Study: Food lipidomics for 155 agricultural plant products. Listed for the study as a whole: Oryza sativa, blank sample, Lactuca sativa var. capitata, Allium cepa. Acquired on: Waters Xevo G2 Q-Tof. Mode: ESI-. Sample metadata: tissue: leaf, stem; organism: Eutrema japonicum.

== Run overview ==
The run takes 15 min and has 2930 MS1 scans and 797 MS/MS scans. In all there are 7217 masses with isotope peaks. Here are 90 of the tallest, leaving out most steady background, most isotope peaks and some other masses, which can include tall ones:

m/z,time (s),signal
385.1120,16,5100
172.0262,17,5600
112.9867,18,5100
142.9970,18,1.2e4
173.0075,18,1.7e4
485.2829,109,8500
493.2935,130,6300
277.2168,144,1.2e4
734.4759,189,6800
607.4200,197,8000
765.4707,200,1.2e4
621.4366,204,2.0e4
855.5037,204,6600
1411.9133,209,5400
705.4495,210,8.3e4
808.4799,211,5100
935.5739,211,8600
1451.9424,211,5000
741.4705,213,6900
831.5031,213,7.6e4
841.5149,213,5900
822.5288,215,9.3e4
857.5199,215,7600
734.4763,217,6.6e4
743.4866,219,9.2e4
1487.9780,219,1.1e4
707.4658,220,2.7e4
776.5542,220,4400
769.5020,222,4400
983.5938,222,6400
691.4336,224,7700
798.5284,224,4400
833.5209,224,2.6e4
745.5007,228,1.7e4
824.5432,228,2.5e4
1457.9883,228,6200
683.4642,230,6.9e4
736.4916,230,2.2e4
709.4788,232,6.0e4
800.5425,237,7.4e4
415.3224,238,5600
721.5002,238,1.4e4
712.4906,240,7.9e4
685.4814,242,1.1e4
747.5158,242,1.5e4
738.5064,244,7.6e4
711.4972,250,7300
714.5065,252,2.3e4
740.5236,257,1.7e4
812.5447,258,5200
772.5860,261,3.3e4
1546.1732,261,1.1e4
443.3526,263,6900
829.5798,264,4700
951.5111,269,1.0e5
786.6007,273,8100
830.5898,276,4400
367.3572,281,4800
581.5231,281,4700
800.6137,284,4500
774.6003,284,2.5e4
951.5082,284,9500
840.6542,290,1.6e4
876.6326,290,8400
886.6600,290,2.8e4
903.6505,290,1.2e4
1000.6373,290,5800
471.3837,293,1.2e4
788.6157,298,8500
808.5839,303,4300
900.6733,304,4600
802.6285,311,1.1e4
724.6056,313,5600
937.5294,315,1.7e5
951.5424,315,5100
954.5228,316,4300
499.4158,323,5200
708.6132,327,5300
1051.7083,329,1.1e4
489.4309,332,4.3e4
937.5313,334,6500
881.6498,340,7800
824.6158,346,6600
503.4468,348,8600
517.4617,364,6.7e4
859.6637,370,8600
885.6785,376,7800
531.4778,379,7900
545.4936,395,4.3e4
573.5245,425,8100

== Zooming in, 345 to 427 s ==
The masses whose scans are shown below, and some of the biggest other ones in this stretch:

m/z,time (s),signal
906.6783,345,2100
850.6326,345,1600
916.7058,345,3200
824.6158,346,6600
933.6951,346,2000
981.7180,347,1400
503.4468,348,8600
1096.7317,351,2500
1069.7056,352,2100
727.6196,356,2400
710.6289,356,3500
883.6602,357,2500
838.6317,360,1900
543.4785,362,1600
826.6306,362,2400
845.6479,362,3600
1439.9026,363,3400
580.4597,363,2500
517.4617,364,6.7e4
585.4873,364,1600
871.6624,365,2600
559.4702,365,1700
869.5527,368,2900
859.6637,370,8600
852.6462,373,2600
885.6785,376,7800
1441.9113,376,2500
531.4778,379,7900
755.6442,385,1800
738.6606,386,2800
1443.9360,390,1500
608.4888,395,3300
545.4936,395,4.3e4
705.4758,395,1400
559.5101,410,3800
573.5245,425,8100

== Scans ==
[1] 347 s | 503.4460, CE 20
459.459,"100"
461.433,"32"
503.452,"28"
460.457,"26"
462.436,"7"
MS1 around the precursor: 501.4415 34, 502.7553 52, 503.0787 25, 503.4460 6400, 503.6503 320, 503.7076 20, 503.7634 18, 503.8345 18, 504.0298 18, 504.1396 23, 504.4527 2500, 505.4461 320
Likely formula C33H60O3 ([M-H]-, ion C33H59O3-).
Annotated peaks: m/z 503.452 C33H59O3- precursor; m/z 461.433 C31H57O2-; m/z 459.459 C32H59O-
Structure candidates for C33H60O3 [M-H]-, most likely first: CCCCCCCCCCCCCCCCCCCCCCCCCCCCc1cc(O)cc(=O)o1 (in silico) (0.14); none of these (0.86)

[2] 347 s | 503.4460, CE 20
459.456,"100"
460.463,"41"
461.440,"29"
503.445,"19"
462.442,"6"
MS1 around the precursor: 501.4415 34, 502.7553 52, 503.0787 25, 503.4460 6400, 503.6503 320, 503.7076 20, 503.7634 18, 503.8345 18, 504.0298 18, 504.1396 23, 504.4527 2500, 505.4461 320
Likely formula C33H60O3 ([M-H]-, ion C33H59O3-).
Annotated peaks: m/z 503.445 C33H59O3- precursor; m/z 459.456 C32H59O-
Structure candidates for C33H60O3 [M-H]-, most likely first: CCCCCCCCCCCCCCCCCCCCCCCCCCCCc1cc(O)cc(=O)o1 (in silico) (0.14); none of these (0.86)

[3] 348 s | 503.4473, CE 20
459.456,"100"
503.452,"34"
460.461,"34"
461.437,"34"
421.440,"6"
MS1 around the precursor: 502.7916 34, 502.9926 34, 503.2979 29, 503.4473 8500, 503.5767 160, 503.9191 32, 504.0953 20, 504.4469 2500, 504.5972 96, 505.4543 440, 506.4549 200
Likely formula C33H60O3 ([M-H]-, ion C33H59O3-).
Annotated peaks: m/z 503.452 C33H59O3- precursor; m/z 461.437 C31H57O2-; m/z 459.456 C32H59O-; m/z 421.440 C29H57O-
Structure candidates for C33H60O3 [M-H]-, most likely first: CCCCCCCCCCCCCCCCCCCCCCCCCCCCc1cc(O)cc(=O)o1 (in silico) (0.14); none of these (0.86)

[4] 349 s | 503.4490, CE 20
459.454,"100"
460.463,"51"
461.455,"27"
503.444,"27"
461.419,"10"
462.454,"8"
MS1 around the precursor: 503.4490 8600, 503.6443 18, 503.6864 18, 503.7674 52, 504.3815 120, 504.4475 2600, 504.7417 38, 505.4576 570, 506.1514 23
Likely formula C33H60O3 ([M-H]-, ion C33H59O3-). A better scan would help confirm this.
Annotated peaks: m/z 503.444 C33H59O3- precursor; m/z 459.454 C32H59O-
Structure candidates for C33H60O3 [M-H]-, most likely first: CCCCCCCCCCCCCCCCCCCCCCCCCCCCc1cc(O)cc(=O)o1 (in silico) (0.10); none of these (0.90)

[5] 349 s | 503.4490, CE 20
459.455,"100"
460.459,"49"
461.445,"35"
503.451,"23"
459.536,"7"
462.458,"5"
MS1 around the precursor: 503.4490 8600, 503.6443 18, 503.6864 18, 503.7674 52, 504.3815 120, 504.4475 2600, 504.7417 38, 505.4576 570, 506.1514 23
Likely formula C33H60O3 ([M-H]-, ion C33H59O3-). A better scan would help confirm this.
Annotated peaks: m/z 503.451 C33H59O3- precursor; m/z 459.455 C32H59O-
Structure candidates for C33H60O3 [M-H]-, most likely first: CCCCCCCCCCCCCCCCCCCCCCCCCCCCc1cc(O)cc(=O)o1 (in silico) (0.10); none of these (0.90)

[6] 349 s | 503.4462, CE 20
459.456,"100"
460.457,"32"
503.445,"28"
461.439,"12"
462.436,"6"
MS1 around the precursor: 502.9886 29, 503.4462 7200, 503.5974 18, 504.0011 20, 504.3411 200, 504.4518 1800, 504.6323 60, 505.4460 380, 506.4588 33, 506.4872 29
Likely formula C33H60O3 ([M-H]-, ion C33H59O3-).
Annotated peaks: m/z 503.445 C33H59O3- precursor; m/z 461.439 C31H57O2-; m/z 459.456 C32H59O-
Structure candidates for C33H60O3 [M-H]-, most likely first: CCCCCCCCCCCCCCCCCCCCCCCCCCCCc1cc(O)cc(=O)o1 (in silico) (0.14); none of these (0.86)

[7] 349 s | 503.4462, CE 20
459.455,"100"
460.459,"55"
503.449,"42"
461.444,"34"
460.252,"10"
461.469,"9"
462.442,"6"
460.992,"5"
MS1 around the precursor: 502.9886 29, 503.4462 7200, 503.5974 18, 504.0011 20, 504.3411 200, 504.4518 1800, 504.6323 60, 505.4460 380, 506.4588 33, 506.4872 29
Likely formula C33H60O3 ([M-H]-, ion C33H59O3-). A better scan would help confirm this.
Annotated peaks: m/z 503.449 C33H59O3- precursor; m/z 459.455 C32H59O-
Structure candidates for C33H60O3 [M-H]-, most likely first: CCCCCCCCCCCCCCCCCCCCCCCCCCCCc1cc(O)cc(=O)o1 (in silico) (0.10); none of these (0.90)

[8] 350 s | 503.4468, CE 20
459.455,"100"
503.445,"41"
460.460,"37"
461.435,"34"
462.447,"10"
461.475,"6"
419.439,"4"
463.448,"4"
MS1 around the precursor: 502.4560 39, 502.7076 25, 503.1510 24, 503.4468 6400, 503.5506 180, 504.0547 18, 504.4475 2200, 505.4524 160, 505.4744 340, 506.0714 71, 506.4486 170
Likely formula C33H60O3 ([M-H]-, ion C33H59O3-).
Annotated peaks: m/z 503.445 C33H59O3- precursor; m/z 461.435 C31H57O2-; m/z 459.455 C32H59O-
Structure candidates for C33H60O3 [M-H]-, most likely first: CCCCCCCCCCCCCCCCCCCCCCCCCCCCc1cc(O)cc(=O)o1 (in silico) (0.14); none of these (0.86)

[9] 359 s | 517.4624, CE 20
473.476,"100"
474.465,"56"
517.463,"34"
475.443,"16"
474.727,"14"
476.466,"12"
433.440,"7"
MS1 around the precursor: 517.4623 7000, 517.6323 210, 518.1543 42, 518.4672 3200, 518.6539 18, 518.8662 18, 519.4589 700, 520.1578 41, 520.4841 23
Likely formula C34H62O3 ([M-H]-, ion C34H61O3-). A better scan would help confirm this.
Annotated peaks: m/z 517.463 C34H61O3- precursor; m/z 473.476 C33H61O-; m/z 433.440 C30H57O-
Structure candidates for C34H62O3 [M-H]-, most likely first: CCCCCCCCCCCCCCCCCCCCCCCCCCCCCc1cc(O)cc(=O)o1 (in silico) (0.12); CCCCCCCCCCCCCCCCCCCCCCCCCCC(C)Cc1cc(O)cc(=O)o1 (in silico) (0.03); none of these (0.85)

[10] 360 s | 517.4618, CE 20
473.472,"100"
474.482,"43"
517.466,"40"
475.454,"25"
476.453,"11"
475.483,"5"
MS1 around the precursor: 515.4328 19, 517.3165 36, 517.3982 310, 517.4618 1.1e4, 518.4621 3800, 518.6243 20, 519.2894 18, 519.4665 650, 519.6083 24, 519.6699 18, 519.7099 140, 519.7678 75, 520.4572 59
Precursor loses C2H2O to 475.454, CO2 to 473.472. No formula scored well. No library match.

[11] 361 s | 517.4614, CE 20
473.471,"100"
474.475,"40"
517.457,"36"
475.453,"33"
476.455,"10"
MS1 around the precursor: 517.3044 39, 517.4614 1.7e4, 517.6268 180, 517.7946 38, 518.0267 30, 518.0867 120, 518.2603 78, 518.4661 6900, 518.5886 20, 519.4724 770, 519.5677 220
Precursor loses C2H2O to 475.453, CO2 to 473.471. No formula scored well. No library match.

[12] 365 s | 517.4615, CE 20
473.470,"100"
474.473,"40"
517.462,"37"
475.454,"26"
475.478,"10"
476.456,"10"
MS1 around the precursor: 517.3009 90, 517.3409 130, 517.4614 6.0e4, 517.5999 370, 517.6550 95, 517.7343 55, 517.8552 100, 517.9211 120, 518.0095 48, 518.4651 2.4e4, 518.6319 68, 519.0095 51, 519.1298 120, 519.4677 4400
Precursor loses C2H2O to 475.454, CO2 to 473.470. No formula scored well. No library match.

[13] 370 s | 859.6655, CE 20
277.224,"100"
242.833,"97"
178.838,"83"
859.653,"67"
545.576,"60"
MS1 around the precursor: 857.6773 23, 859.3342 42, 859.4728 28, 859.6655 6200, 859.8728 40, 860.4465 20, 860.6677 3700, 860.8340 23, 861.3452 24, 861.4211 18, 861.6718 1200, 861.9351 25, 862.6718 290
Tentative composition C52H91O9-. A better scan would help confirm this. Some main peaks are unassigned, so the spectrum may be mixed.

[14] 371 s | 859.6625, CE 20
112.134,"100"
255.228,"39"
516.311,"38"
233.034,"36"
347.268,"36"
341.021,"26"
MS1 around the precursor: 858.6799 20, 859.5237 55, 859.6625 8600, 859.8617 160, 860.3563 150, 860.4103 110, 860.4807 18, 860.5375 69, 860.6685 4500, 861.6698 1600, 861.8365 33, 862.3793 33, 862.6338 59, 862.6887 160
Tentative composition C52H91O9-. A better scan would help confirm this. Some main peaks are unassigned, so the spectrum may be mixed.

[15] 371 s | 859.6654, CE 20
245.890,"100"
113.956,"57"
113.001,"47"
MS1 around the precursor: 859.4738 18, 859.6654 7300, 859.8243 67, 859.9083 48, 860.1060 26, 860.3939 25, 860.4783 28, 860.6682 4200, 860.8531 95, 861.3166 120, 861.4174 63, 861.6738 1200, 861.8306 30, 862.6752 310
Tentative composition C52H91O9-. A better scan would help confirm this. Some main peaks are unassigned, so the spectrum may be mixed.

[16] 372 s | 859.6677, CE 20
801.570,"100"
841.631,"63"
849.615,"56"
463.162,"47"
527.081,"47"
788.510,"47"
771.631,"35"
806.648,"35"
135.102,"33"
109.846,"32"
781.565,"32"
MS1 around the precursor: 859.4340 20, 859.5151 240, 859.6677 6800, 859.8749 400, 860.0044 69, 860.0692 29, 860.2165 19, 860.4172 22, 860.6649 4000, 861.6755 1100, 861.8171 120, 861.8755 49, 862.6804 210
Tentative composition C52H91O9-. A better scan would help confirm this. Some main peaks are unassigned, so the spectrum may be mixed.

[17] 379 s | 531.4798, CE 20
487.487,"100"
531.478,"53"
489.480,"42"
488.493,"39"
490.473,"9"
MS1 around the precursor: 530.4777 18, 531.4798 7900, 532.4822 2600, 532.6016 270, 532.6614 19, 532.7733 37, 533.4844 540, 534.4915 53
Likely formula C35H64O3 ([M-H]-, ion C35H63O3-). A better scan would help confirm this.
Annotated peaks: m/z 531.478 C35H63O3- precursor; m/z 487.487 C34H63O-
Structure candidates for C35H64O3 [M-H]-, most likely first: CCCCCCCCCCCCCCCCCCCCCCCCCCCCCCc1cc(O)cc(=O)o1 (in silico) (0.11); none of these (0.89)

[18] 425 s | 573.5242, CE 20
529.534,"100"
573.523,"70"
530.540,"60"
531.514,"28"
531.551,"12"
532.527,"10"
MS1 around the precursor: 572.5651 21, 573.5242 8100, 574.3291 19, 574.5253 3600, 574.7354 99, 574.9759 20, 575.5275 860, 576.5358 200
Likely formula C38H70O3 ([M-H]-, ion C38H69O3-).
Annotated peaks: m/z 573.523 C38H69O3- precursor; m/z 531.514 C36H67O2-; m/z 529.534 C37H69O-
Structure candidates for C38H70O3 [M-H]-, most likely first: CCCCCCCCCCCCCCCCCCCCCCCCCCCCCCCCCc1cc(O)cc(=O)o1 (in silico) (0.13); none of these (0.87)

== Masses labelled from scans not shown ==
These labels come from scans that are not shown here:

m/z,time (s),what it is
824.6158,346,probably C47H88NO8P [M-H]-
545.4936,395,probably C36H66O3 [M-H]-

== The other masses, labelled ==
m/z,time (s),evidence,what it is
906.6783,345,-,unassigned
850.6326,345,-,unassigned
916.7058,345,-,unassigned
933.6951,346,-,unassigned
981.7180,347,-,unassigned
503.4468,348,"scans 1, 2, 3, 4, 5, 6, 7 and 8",probably C33H60O3 [M-H]-
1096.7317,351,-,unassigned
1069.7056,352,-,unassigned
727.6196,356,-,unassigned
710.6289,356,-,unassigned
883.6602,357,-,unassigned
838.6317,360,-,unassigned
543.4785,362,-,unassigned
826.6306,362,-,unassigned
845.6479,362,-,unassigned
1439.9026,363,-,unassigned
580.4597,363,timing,probably [M+NO3]- of the molecule that gives 517.4617 (C34H62O3)
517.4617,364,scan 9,probably C34H62O3 [M-H]-
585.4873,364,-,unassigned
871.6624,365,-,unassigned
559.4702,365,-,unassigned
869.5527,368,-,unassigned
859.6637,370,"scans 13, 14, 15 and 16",tentatively C52H91O9- (the spectrum may be mixed)
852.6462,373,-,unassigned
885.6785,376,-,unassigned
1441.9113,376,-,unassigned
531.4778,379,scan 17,probably C35H64O3 [M-H]-
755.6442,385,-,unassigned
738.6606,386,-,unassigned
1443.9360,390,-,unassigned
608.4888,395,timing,probably [M+NO3]- of the molecule that gives 545.4936 (C36H66O3)
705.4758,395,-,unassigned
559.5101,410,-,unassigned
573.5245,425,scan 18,probably C38H70O3 [M-H]-

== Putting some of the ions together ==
- At 364 s, 2 masses probably come from one molecule, C34H62O3: 517.4617 [M-H]- and 580.4597 [M+NO3]-.
- At 395 s, 2 masses probably come from one molecule, C36H66O3: 545.4936 [M-H]- and 608.4888 [M+NO3]-.